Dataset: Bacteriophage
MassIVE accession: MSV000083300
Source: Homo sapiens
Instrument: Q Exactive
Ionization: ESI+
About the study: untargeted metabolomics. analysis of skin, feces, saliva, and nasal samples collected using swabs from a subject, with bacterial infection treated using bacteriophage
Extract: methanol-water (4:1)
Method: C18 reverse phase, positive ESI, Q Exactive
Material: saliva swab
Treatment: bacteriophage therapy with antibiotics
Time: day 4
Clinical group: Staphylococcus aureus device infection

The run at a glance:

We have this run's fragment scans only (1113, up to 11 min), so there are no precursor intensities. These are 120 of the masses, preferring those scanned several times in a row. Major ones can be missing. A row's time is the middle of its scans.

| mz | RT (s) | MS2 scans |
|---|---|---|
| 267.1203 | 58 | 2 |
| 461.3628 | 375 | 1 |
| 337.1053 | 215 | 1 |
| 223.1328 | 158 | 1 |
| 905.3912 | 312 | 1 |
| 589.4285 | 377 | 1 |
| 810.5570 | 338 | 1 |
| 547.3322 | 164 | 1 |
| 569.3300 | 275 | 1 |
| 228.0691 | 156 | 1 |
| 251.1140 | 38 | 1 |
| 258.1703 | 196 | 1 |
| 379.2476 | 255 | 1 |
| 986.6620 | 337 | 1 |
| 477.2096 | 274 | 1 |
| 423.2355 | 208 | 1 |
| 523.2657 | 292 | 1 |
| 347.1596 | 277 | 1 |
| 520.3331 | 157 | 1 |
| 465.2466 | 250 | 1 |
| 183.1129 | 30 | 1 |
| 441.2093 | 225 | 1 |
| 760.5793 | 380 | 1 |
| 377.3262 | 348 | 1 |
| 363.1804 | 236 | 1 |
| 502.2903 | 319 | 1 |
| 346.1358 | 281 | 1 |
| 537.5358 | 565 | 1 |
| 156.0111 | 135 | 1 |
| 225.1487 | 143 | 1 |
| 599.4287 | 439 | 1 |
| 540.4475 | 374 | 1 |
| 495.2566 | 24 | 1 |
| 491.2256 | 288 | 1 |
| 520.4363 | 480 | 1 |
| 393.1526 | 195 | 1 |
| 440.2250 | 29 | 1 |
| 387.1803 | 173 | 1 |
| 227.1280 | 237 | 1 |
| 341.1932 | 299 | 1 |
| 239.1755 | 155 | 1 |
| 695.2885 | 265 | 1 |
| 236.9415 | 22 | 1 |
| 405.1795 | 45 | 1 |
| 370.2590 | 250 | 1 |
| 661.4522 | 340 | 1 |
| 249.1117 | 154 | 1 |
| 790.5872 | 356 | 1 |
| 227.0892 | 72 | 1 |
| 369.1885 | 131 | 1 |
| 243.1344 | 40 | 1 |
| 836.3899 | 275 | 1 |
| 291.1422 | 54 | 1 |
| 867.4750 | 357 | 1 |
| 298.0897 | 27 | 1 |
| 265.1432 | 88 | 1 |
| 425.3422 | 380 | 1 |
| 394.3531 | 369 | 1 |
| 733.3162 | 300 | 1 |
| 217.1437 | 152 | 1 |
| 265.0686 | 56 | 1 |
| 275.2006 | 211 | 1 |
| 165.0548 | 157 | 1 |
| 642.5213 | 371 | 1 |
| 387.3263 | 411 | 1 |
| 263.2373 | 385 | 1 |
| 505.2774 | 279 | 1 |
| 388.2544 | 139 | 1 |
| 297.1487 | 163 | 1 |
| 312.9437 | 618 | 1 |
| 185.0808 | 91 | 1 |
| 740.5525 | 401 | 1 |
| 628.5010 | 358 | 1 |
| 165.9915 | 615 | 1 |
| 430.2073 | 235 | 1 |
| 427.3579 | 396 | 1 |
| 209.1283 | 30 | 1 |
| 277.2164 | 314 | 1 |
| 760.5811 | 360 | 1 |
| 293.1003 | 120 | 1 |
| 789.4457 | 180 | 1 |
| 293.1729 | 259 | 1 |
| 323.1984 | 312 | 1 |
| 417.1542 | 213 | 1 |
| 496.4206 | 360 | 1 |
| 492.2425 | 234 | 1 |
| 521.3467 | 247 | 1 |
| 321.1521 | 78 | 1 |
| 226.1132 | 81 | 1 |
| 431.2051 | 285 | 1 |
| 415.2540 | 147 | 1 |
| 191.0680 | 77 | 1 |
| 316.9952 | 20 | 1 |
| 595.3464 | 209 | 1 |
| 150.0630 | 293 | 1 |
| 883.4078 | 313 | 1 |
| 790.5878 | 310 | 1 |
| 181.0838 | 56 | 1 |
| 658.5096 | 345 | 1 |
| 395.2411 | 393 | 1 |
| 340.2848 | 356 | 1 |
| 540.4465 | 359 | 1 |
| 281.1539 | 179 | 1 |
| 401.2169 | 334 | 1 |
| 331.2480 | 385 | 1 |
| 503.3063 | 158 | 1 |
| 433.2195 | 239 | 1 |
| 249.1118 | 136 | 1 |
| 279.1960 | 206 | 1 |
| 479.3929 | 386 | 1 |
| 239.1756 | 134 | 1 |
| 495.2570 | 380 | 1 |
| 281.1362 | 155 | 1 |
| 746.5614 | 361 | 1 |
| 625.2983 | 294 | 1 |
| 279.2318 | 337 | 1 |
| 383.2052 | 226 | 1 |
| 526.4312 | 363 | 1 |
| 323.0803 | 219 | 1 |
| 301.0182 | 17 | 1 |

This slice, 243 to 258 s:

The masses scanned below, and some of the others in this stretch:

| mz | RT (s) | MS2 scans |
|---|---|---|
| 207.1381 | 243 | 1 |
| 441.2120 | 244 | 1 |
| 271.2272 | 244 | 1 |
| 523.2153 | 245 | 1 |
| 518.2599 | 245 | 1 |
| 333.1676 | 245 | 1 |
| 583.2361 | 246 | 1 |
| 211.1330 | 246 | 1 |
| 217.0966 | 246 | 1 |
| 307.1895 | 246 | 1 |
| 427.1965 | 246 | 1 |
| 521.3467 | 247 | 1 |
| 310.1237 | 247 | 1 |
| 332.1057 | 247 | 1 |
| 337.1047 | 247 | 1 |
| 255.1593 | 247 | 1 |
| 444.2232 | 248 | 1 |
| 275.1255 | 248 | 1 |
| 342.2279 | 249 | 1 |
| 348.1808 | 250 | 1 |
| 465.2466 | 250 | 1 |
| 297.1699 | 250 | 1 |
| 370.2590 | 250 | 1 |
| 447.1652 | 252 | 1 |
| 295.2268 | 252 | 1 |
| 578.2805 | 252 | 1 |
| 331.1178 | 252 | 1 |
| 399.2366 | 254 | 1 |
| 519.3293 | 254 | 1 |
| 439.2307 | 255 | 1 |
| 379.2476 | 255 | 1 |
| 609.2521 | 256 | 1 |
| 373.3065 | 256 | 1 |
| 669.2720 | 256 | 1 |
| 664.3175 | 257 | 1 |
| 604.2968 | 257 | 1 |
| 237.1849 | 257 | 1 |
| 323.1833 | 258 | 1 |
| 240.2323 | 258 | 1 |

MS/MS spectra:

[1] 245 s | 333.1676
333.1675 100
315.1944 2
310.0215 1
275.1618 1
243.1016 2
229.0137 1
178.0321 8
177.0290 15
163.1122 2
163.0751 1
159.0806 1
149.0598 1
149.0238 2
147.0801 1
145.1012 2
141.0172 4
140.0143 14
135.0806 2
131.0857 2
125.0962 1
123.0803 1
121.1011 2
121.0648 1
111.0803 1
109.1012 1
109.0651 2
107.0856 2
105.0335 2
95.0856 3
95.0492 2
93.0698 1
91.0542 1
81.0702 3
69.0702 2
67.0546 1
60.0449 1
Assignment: Tentative composition C17H26NaO5+. This scan alone may not settle the call.

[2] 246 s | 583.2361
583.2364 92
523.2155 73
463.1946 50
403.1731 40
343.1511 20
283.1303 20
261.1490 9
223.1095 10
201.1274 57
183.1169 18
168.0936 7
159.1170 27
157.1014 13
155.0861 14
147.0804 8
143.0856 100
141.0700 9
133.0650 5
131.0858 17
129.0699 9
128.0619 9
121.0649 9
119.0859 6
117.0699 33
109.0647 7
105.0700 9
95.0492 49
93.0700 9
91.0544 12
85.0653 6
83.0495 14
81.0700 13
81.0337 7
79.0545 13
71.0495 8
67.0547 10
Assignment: Tentative composition C26H40NaO13+. (p = 0.74).
Peak assignments:
  m/z 67.0547 C5H7+
  m/z 71.0495 C4H7O+
  m/z 79.0545 C6H7+
  m/z 81.0337 C5H5O+
  m/z 81.0700 C6H9+
  m/z 83.0495 C5H7O+
  m/z 85.0653 C5H9O+
  m/z 91.0544 C7H7+
  m/z 93.0700 C7H9+
  m/z 95.0492 C6H7O+
  m/z 105.0700 C8H9+
  m/z 109.0647 C7H9O+
  m/z 117.0699 C9H9+
  m/z 119.0859 C9H11+
  m/z 121.0649 C8H9O+
  m/z 129.0699 C10H9+
  m/z 131.0858 C10H11+
  m/z 133.0650 C9H9O+
  m/z 141.0700 C11H9+
  m/z 143.0856 C11H11+
  m/z 147.0804 C10H11O+
  m/z 155.0861 C12H11+
  m/z 157.1014 C12H13+
  m/z 159.1170 C12H15+
  m/z 183.1169 C14H15+
  m/z 201.1274 C14H17O+
  m/z 223.1095 C14H16NaO+
  m/z 261.1490 C16H21O3+
  m/z 283.1303 C16H20NaO3+
  m/z 343.1511 C18H24NaO5+
  m/z 403.1731 C20H28NaO7+
  m/z 463.1946 C22H32NaO9+
  m/z 523.2155 C24H36NaO11+
  m/z 583.2364 precursor

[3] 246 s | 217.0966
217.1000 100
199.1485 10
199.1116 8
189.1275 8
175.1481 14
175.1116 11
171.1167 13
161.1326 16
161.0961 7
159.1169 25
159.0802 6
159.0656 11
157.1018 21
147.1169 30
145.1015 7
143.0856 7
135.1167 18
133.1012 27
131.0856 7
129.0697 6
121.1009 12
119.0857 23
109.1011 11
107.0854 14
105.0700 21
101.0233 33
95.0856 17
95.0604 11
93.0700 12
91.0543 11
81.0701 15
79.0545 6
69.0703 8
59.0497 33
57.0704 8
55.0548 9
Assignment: Fragments with one fitting formula: 159.0656 C7H11O4+, 145.1015 C11H13+, 143.0856 C11H11+, 133.1012 C10H13+, 131.0856 C10H11+, 129.0697 C10H9+, 121.1009 C9H13+, 119.0857 C9H11+, 109.1011 C8H13+, 107.0854 C8H11+, 105.0700 C8H9+, 95.0856 C7H11+, 95.0604 C5H7N2+, 93.0700 C7H9+, 91.0543 C7H7+, 81.0701 C6H9+, 79.0545 C6H7+, 69.0703 C5H9+, 59.0497 C3H7O+, 57.0704 C4H9+, 55.0548 C4H7+. Possible markers: 91.0543 (benzyl or tropylium). Formula: undetermined. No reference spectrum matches.

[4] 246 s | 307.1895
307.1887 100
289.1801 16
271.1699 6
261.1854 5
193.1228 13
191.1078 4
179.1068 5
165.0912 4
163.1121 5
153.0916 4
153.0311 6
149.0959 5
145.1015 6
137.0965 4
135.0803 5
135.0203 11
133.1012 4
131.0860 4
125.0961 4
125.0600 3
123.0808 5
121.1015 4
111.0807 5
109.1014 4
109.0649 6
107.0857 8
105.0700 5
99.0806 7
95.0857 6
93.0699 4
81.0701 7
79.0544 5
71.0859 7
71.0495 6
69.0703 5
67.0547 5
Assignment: Mass differences fit H2O to 289.1801, CH2O2 to 261.1854. Fragments with one fitting formula: 163.1121 C11H15O+, 153.0916 C9H13O2+, 149.0959 C10H13O+, 145.1015 C11H13+, 137.0965 C9H13O+, 135.0803 C9H11O+, 133.1012 C10H13+, 131.0860 C10H11+, 125.0961 C8H13O+, 125.0600 C7H9O2+, 123.0808 C8H11O+, 121.1015 C9H13+, 111.0807 C7H11O+, 109.1014 C8H13+, 109.0649 C7H9O+, 107.0857 C8H11+, 105.0700 C8H9+, 99.0806 C6H11O+, 95.0857 C7H11+, 93.0699 C7H9+, 81.0701 C6H9+, 79.0544 C6H7+, 71.0859 C5H11+, 71.0495 C4H7O+, 69.0703 C5H9+, 67.0547 C5H7+. Formula: undetermined. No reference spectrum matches.

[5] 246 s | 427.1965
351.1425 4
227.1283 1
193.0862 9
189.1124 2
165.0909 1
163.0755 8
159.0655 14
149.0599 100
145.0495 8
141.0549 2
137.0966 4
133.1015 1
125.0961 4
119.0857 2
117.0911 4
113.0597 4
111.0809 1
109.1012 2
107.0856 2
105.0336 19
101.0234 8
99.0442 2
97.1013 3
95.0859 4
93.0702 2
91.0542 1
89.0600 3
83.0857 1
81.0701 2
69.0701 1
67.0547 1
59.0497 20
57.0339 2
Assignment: Tentative composition C21H31O9+. This ion alone may not settle the call. (p = 0.66).
Peak assignments:
  m/z 59.0497 C3H7O+
  m/z 101.0234 C4H5O3+
  m/z 105.0336 C7H5O+
  m/z 125.0961 C8H13O+
  m/z 137.0966 C9H13O+
  m/z 145.0495 C6H9O4+
  m/z 149.0599 C9H9O2+
  m/z 159.0655 C7H11O4+
  m/z 163.0755 C10H11O2+
  m/z 193.0862 C11H13O3+

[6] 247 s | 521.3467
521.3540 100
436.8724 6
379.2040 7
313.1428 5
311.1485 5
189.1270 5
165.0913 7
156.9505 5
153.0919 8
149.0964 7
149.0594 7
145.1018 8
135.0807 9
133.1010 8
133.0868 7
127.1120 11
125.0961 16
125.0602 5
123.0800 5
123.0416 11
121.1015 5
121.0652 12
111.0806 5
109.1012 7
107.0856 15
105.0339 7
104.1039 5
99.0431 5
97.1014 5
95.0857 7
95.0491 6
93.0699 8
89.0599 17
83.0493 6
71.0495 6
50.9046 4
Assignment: Fragments with one fitting formula: 165.0913 C10H13O2+, 149.0964 C10H13O+, 145.1018 C11H13+, 135.0807 C9H11O+, 133.1010 C10H13+, 127.1120 C8H15O+, 125.0961 C8H13O+, 125.0602 C7H9O2+, 121.1015 C9H13+, 121.0652 C8H9O+, 111.0806 C7H11O+, 109.1012 C8H13+, 107.0856 C8H11+, 97.1014 C7H13+, 95.0857 C7H11+, 95.0491 C6H7O+, 93.0699 C7H9+, 89.0599 C4H9O2+, 83.0493 C5H7O+, 71.0495 C4H7O+. Possible markers: 89.0599 (polyethylene glycol unit). Formula: undetermined. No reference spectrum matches.

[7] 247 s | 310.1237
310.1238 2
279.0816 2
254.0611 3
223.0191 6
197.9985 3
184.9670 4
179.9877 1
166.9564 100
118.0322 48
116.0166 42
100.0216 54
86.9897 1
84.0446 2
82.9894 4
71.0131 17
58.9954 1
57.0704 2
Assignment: Tentative composition C12H25NO4PS+. (p = 0.67).
Candidates for C12H24NO4PS [M+H]+, with the chance of each:
  CCCCOP(=O)(OCCCC)SC=CC(=O)NC (in silico), p=13%
  other, p=87%
Peak assignments:
  m/z 82.9894 H4O3P+
  m/z 100.0216 C4H6NS+
  m/z 116.0166 C4H6NOS+
  m/z 118.0322 C4H8NOS+
  m/z 166.9564 C3H4O4PS+
  m/z 223.0191 C7H12O4PS+
  m/z 310.1238 precursor

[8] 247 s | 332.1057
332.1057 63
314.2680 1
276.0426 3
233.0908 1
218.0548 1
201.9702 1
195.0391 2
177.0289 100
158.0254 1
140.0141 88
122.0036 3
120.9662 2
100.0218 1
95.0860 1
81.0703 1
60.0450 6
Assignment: Tentative composition C12H24NNaO4PS+. (p = 0.52).
Peak assignments:
  m/z 60.0450 C2H6NO+
  m/z 177.0289 C4H11NaO4P+
  m/z 332.1057 precursor

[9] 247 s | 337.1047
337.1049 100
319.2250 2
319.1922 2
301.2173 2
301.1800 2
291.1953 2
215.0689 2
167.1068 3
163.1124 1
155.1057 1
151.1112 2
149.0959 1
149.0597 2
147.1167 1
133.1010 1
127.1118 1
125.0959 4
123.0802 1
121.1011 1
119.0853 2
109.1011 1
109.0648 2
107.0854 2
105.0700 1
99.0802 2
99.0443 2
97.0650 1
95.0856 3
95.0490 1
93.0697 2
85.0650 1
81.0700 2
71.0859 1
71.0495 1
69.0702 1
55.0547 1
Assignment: Tentative composition C18H18NaO5+. This ion alone may not settle the call. (p = 0.54).
Peak assignments:
  m/z 55.0547 C4H7+
  m/z 69.0702 C5H9+
  m/z 71.0495 C4H7O+
  m/z 71.0859 C5H11+
  m/z 81.0700 C6H9+
  m/z 85.0650 C5H9O+
  m/z 93.0697 C7H9+
  m/z 95.0490 C6H7O+
  m/z 95.0856 C7H11+
  m/z 97.0650 C6H9O+
  m/z 99.0443 C5H7O2+
  m/z 99.0802 C6H11O+
  m/z 105.0700 C8H9+
  m/z 107.0854 C8H11+
  m/z 109.0648 C7H9O+
  m/z 109.1011 C8H13+
  m/z 119.0853 C9H11+
  m/z 121.1011 C9H13+
  m/z 123.0802 C8H11O+
  m/z 125.0959 C8H13O+
  m/z 133.1010 C10H13+
  m/z 147.1167 C11H15+
  m/z 149.0597 C9H9O2+
  m/z 149.0959 C10H13O+
  m/z 151.1112 C10H15O+
  m/z 163.1124 C11H15O+
  m/z 167.1068 C10H15O2+
  m/z 215.0689 C11H12NaO3+
  m/z 337.1049 precursor

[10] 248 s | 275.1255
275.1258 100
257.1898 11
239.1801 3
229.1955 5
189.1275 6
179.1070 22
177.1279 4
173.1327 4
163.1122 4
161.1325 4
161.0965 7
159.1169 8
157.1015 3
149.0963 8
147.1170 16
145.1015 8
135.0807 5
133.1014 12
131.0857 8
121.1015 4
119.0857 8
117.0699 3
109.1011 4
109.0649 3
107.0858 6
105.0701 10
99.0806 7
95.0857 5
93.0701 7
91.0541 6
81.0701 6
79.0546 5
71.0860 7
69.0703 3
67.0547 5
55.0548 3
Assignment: Tentative composition C14H20NaO4+. (p = 0.69).
Peak assignments:
  m/z 55.0548 C4H7+
  m/z 67.0547 C5H7+
  m/z 69.0703 C5H9+
  m/z 71.0860 C5H11+
  m/z 79.0546 C6H7+
  m/z 81.0701 C6H9+
  m/z 91.0541 C7H7+
  m/z 93.0701 C7H9+
  m/z 95.0857 C7H11+
  m/z 99.0806 C6H11O+
  m/z 105.0701 C8H9+
  m/z 107.0858 C8H11+
  m/z 109.0649 C7H9O+
  m/z 109.1011 C8H13+
  m/z 117.0699 C9H9+
  m/z 119.0857 C9H11+
  m/z 121.1015 C9H13+
  m/z 131.0857 C10H11+
  m/z 133.1014 C10H13+
  m/z 135.0807 C9H11O+
  m/z 145.1015 C11H13+
  m/z 147.1170 C11H15+
  m/z 149.0963 C10H13O+
  m/z 157.1015 C12H13+
  m/z 159.1169 C12H15+
  m/z 161.0965 C11H13O+
  m/z 161.1325 C12H17+
  m/z 163.1122 C11H15O+
  m/z 173.1327 C13H17+
  m/z 177.1279 C12H17O+
  m/z 179.1070 C11H15O2+
  m/z 189.1275 C13H17O+
  m/z 275.1258 precursor

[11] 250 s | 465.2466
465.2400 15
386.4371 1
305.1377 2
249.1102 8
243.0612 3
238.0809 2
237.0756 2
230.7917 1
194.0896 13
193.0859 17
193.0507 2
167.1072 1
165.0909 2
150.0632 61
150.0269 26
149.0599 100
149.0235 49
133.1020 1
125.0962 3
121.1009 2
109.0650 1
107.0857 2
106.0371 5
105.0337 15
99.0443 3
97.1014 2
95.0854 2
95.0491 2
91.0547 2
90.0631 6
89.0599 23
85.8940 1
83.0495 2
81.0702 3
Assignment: Likely formula C23H38O8 ([M+Na]+, ion C23H38NaO8+). This scan alone may not settle the call. (p = 0.77).
Peak assignments:
  m/z 89.0599 C4H9O2+
  m/z 105.0337 C7H5O+
  m/z 149.0235 C8H5O3+
  m/z 149.0599 C9H9O2+
  m/z 193.0859 C11H13O3+
  m/z 249.1102 C12H18NaO4+

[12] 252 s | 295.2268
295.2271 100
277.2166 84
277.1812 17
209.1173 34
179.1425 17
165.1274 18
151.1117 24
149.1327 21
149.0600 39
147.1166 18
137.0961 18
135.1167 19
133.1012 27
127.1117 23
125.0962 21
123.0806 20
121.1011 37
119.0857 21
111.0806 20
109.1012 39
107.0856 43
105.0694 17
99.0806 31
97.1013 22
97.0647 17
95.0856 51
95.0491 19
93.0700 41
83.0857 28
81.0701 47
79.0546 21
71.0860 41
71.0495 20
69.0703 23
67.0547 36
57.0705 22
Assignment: Likely formula C18H30O3 ([M+H]+, ion C18H31O3+). (p = 0.80).
Peak assignments:
  m/z 57.0705 C4H9+
  m/z 67.0547 C5H7+
  m/z 69.0703 C5H9+
  m/z 71.0495 C4H7O+
  m/z 71.0860 C5H11+
  m/z 79.0546 C6H7+
  m/z 81.0701 C6H9+
  m/z 83.0857 C6H11+
  m/z 93.0700 C7H9+
  m/z 95.0491 C6H7O+
  m/z 95.0856 C7H11+
  m/z 97.0647 C6H9O+
  m/z 97.1013 C7H13+
  m/z 99.0806 C6H11O+
  m/z 105.0694 C8H9+
  m/z 107.0856 C8H11+
  m/z 109.1012 C8H13+
  m/z 111.0806 C7H11O+
  m/z 119.0857 C9H11+
  m/z 121.1011 C9H13+
  m/z 123.0806 C8H11O+
  m/z 125.0962 C8H13O+
  m/z 127.1117 C8H15O+
  m/z 133.1012 C10H13+
  m/z 135.1167 C10H15+
  m/z 137.0961 C9H13O+
  m/z 147.1166 C11H15+
  m/z 149.0600 C9H9O2+
  m/z 149.1327 C11H17+
  m/z 151.1117 C10H15O+
  m/z 165.1274 C11H17O+
  m/z 179.1425 C12H19O+
  m/z 209.1173 C12H17O3+
  m/z 277.2166 C18H29O2+
  m/z 295.2271 precursor

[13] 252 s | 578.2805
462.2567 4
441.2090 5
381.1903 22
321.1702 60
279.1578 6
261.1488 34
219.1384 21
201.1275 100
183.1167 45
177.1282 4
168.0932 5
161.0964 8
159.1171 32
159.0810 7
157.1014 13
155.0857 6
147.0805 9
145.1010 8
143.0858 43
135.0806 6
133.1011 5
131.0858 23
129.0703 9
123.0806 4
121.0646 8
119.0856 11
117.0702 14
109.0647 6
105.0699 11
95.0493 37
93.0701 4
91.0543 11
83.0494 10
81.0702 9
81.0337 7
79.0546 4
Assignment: Tentative composition C26H44NO13+. (p = 0.65).
Peak assignments:
  m/z 79.0546 C6H7+
  m/z 81.0337 C5H5O+
  m/z 81.0702 C6H9+
  m/z 83.0494 C5H7O+
  m/z 91.0543 C7H7+
  m/z 93.0701 C7H9+
  m/z 95.0493 C6H7O+
  m/z 105.0699 C8H9+
  m/z 109.0647 C7H9O+
  m/z 117.0702 C9H9+
  m/z 119.0856 C9H11+
  m/z 121.0646 C8H9O+
  m/z 123.0806 C8H11O+
  m/z 129.0703 C10H9+
  m/z 131.0858 C10H11+
  m/z 133.1011 C10H13+
  m/z 135.0806 C9H11O+
  m/z 143.0858 C11H11+
  m/z 145.1010 C11H13+
  m/z 147.0805 C10H11O+
  m/z 155.0857 C12H11+
  m/z 157.1014 C12H13+
  m/z 159.0810 C11H11O+
  m/z 159.1171 C12H15+
  m/z 161.0964 C11H13O+
  m/z 177.1282 C12H17O+
  m/z 183.1167 C14H15+
  m/z 201.1275 C14H17O+
  m/z 219.1384 C14H19O2+
  m/z 261.1488 C16H21O3+
  m/z 321.1702 C18H25O5+
  m/z 381.1903 C20H29O7+
  m/z 462.2567 C18H40NO12+

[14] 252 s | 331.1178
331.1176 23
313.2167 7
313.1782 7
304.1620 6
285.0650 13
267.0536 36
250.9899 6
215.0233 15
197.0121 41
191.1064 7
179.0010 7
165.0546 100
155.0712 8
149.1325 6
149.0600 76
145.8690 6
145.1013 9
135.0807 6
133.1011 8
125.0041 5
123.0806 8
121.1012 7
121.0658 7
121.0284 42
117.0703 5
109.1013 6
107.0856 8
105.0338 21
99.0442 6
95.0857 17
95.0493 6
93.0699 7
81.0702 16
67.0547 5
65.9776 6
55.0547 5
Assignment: Tentative composition C18H19O6+. (p = 0.82).
Candidates for C18H18O6 [M+H]+, with the chance of each:
  O=C(OCCOCCOC(=O)c1ccc(O)cc1)c1ccccc1 (in silico), p=9%
  O=C(OCCOCCOC(=O)c1ccccc1O)c1ccccc1 (in silico), p=8%
  other, p=83%
Peak assignments:
  m/z 55.0547 C4H7+
  m/z 67.0547 C5H7+
  m/z 81.0702 C6H9+
  m/z 93.0699 C7H9+
  m/z 95.0493 C6H7O+
  m/z 95.0857 C7H11+
  m/z 99.0442 C5H7O2+
  m/z 105.0338 C7H5O+
  m/z 107.0856 C8H11+
  m/z 109.1013 C8H13+
  m/z 117.0703 C9H9+
  m/z 121.0284 C7H5O2+
  m/z 121.0658 C8H9O+
  m/z 121.1012 C9H13+
  m/z 123.0806 C8H11O+
  m/z 133.1011 C10H13+
  m/z 135.0807 C9H11O+
  m/z 145.1013 C11H13+
  m/z 149.0600 C9H9O2+
  m/z 155.0712 C8H11O3+
  m/z 165.0546 C9H9O3+
  m/z 191.1064 C12H15O2+
  m/z 331.1176 precursor

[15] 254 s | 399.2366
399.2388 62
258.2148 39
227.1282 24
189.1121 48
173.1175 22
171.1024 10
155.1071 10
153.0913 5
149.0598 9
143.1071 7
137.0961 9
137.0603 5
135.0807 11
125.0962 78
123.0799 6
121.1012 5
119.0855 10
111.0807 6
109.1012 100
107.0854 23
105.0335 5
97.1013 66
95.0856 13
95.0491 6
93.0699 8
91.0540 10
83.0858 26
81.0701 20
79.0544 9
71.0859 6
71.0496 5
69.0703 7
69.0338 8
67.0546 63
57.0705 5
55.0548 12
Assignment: Likely formula C21H34O7 ([M+H]+, ion C21H35O7+). This scan alone may not settle the call. (p = 0.73).
Peak assignments:
  m/z 55.0548 C4H7+
  m/z 57.0705 C4H9+
  m/z 67.0546 C5H7+
  m/z 69.0338 C4H5O+
  m/z 69.0703 C5H9+
  m/z 71.0496 C4H7O+
  m/z 71.0859 C5H11+
  m/z 79.0544 C6H7+
  m/z 81.0701 C6H9+
  m/z 83.0858 C6H11+
  m/z 91.0540 C7H7+
  m/z 93.0699 C7H9+
  m/z 95.0491 C6H7O+
  m/z 95.0856 C7H11+
  m/z 97.1013 C7H13+
  m/z 105.0335 C7H5O+
  m/z 107.0854 C8H11+
  m/z 109.1012 C8H13+
  m/z 111.0807 C7H11O+
  m/z 119.0855 C9H11+
  m/z 121.1012 C9H13+
  m/z 123.0799 C8H11O+
  m/z 125.0962 C8H13O+
  m/z 135.0807 C9H11O+
  m/z 137.0603 C8H9O2+
  m/z 137.0961 C9H13O+
  m/z 143.1071 C8H15O2+
  m/z 149.0598 C9H9O2+
  m/z 153.0913 C9H13O2+
  m/z 155.1071 C9H15O2+
  m/z 171.1024 C9H15O3+
  m/z 173.1175 C9H17O3+
  m/z 189.1121 C9H17O4+
  m/z 227.1282 C12H19O4+
  m/z 399.2388 precursor

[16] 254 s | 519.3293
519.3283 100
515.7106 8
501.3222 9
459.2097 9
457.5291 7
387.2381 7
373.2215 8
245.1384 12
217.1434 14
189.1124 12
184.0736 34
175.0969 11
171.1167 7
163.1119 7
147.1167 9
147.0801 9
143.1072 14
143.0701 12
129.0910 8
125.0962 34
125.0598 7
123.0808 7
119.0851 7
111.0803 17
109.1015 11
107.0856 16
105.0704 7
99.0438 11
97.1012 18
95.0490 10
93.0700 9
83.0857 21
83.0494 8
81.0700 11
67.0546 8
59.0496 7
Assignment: Formula candidates: C28H48NaO7+, score 0.63. The first would be C28H48O7 as [M+Na]+. If C28H48NaO7+: assigned product ions: 387.2381 C20H35O7+, 245.1384 C12H21O5+, 217.1434 C11H21O4+, 189.1124 C9H17O4+, 175.0969 C8H15O4+, 171.1167 C13H15+, 163.1119 C11H15O+, 147.1167 C11H15+, 147.0801 C10H11O+, 143.1072 C8H15O2+, 143.0701 C7H11O3+, 129.0910 C7H13O2+, 125.0962 C8H13O+, 125.0598 C7H9O2+, 123.0808 C8H11O+, 119.0851 C9H11+, 111.0803 C7H11O+, 109.1015 C8H13+, 107.0856 C8H11+, 105.0704 C8H9+, 99.0438 C5H7O2+, 97.1012 C7H13+, 95.0490 C6H7O+, 93.0700 C7H9+, 83.0857 C6H11+, 83.0494 C5H7O+, 81.0700 C6H9+, 67.0546 C5H7+, 59.0496 C3H7O+. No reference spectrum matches.

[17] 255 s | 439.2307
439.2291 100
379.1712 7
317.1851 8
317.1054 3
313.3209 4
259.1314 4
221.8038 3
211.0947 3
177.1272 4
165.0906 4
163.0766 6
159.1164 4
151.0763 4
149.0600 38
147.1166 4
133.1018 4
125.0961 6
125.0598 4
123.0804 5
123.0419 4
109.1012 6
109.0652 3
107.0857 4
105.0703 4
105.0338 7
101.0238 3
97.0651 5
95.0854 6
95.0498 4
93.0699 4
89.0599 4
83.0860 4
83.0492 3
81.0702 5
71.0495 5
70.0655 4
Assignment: Fragments with one fitting formula: 159.1164 C12H15+, 147.1166 C11H15+, 133.1018 C10H13+, 125.0961 C8H13O+, 125.0598 C7H9O2+, 123.0804 C8H11O+, 109.1012 C8H13+, 109.0652 C7H9O+, 107.0857 C8H11+, 105.0703 C8H9+, 101.0238 C4H5O3+, 97.0651 C6H9O+, 95.0854 C7H11+, 95.0498 C6H7O+, 93.0699 C7H9+, 89.0599 C4H9O2+, 83.0860 C6H11+, 83.0492 C5H7O+, 81.0702 C6H9+, 71.0495 C4H7O+, 70.0655 C4H8N+. Formula: undetermined. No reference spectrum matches.

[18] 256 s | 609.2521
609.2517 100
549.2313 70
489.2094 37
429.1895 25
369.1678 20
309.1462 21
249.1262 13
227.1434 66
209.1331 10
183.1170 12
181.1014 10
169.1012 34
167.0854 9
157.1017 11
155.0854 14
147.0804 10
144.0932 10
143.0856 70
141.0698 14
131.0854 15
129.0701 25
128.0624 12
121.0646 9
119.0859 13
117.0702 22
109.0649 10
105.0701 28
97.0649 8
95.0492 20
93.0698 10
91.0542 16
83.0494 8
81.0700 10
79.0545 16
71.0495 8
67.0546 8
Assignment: Likely formula C28H42O13 ([M+Na]+, ion C28H42NaO13+). (p = 0.85).
Peak assignments:
  m/z 67.0546 C5H7+
  m/z 71.0495 C4H7O+
  m/z 79.0545 C6H7+
  m/z 81.0700 C6H9+
  m/z 83.0494 C5H7O+
  m/z 91.0542 C7H7+
  m/z 93.0698 C7H9+
  m/z 95.0492 C6H7O+
  m/z 97.0649 C6H9O+
  m/z 105.0701 C8H9+
  m/z 109.0649 C7H9O+
  m/z 117.0702 C9H9+
  m/z 119.0859 C9H11+
  m/z 121.0646 C8H9O+
  m/z 128.0624 C10H8+•
  m/z 129.0701 C10H9+
  m/z 131.0854 C10H11+
  m/z 141.0698 C11H9+
  m/z 143.0856 C11H11+
  m/z 144.0932 C11H12+•
  m/z 147.0804 C10H11O+
  m/z 155.0854 C12H11+
  m/z 157.1017 C12H13+
  m/z 167.0854 C13H11+
  m/z 169.1012 C13H13+
  m/z 181.1014 C14H13+
  m/z 183.1170 C14H15+
  m/z 209.1331 C16H17+
  m/z 227.1434 C16H19O+
  m/z 249.1262 C16H18NaO+
  m/z 309.1462 C18H22NaO3+
  m/z 369.1678 C20H26NaO5+
  m/z 429.1895 C22H30NaO7+
  m/z 489.2094 C24H34NaO9+
  m/z 549.2313 C26H38NaO11+
  m/z 609.2517 precursor

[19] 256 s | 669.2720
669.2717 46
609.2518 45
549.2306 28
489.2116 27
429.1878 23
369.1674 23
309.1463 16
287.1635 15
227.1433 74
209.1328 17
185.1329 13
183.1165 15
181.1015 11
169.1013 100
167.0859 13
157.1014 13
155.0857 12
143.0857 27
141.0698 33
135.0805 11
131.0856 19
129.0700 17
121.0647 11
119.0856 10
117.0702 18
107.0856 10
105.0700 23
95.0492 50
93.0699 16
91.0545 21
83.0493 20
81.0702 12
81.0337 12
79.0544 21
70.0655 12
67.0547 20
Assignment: Mass differences fit C2H4O2 to 609.2518. Fragments with one fitting formula: 169.1013 C13H13+, 157.1014 C12H13+, 155.0857 C12H11+, 143.0857 C11H11+, 141.0698 C11H9+, 135.0805 C9H11O+, 131.0856 C10H11+, 129.0700 C10H9+, 121.0647 C8H9O+, 119.0856 C9H11+, 117.0702 C9H9+, 107.0856 C8H11+, 105.0700 C8H9+, 95.0492 C6H7O+, 93.0699 C7H9+, 91.0545 C7H7+, 83.0493 C5H7O+, 81.0702 C6H9+, 81.0337 C5H5O+, 79.0544 C6H7+, 70.0655 C4H8N+, 67.0547 C5H7+. Possible markers: 91.0545 (benzyl or tropylium). Formula: undetermined. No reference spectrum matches.

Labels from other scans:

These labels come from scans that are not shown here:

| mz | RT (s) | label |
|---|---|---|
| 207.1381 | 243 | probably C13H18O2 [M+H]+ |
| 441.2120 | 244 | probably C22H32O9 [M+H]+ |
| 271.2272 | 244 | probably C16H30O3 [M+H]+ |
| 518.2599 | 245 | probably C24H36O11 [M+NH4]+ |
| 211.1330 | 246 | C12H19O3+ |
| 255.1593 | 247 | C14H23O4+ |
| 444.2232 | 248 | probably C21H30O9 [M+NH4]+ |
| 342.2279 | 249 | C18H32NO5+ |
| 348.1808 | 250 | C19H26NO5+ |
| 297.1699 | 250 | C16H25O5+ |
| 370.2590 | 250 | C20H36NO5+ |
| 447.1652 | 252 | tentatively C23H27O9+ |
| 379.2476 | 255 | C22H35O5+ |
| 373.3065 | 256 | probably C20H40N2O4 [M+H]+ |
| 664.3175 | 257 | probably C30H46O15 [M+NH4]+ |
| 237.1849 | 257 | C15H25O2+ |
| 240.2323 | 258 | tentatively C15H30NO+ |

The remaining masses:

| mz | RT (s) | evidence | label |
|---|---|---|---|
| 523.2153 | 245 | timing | probably [M+Na]+ of the molecule that gives 518.2599 (C24H36O11) |
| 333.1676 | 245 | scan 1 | tentatively C17H26NaO5+ |
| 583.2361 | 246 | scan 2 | tentatively C26H40NaO13+ |
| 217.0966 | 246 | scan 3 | no label |
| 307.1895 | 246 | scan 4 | no label |
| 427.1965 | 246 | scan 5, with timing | probably [M+H]+ of the molecule that gives 444.2232 (C21H30O9) |
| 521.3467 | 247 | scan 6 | no label |
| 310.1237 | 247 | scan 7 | tentatively C12H25NO4PS+ |
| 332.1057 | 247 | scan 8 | tentatively C12H24NNaO4PS+ |
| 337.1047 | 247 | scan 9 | tentatively C18H18NaO5+ |
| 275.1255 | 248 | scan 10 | tentatively C14H20NaO4+ |
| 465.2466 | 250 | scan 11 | probably C23H38O8 [M+Na]+ |
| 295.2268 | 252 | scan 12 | probably C18H30O3 [M+H]+ |
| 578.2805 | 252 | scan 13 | tentatively C26H44NO13+ |
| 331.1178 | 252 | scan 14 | tentatively C18H19O6+ |
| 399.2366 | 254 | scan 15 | probably C21H34O7 [M+H]+ |
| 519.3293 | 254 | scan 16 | no label |
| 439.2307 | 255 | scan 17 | no label |
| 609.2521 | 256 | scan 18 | probably C28H42O13 [M+Na]+ |
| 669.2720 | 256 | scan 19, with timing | probably [M+Na]+ of the molecule that gives 664.3175 (C30H46O15) |
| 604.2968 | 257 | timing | probably [M+NH4]+ of the molecule that gives 609.2521 (C28H42O13) |
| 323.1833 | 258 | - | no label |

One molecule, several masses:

- At 245 s, 2 masses probably come from one molecule, C24H36O11: 518.2599 [M+NH4]+ and 523.2153 [M+Na]+.
- At 248 s, 2 masses probably come from one molecule, C21H30O9: 444.2232 [M+NH4]+ and 427.1965 [M+H]+.
- At 256 s, 2 masses probably come from one molecule, C28H42O13: 609.2521 [M+Na]+ and 604.2968 [M+NH4]+.
- At 257 s, 2 masses probably come from one molecule, C30H46O15: 664.3175 [M+NH4]+ and 669.2720 [M+Na]+.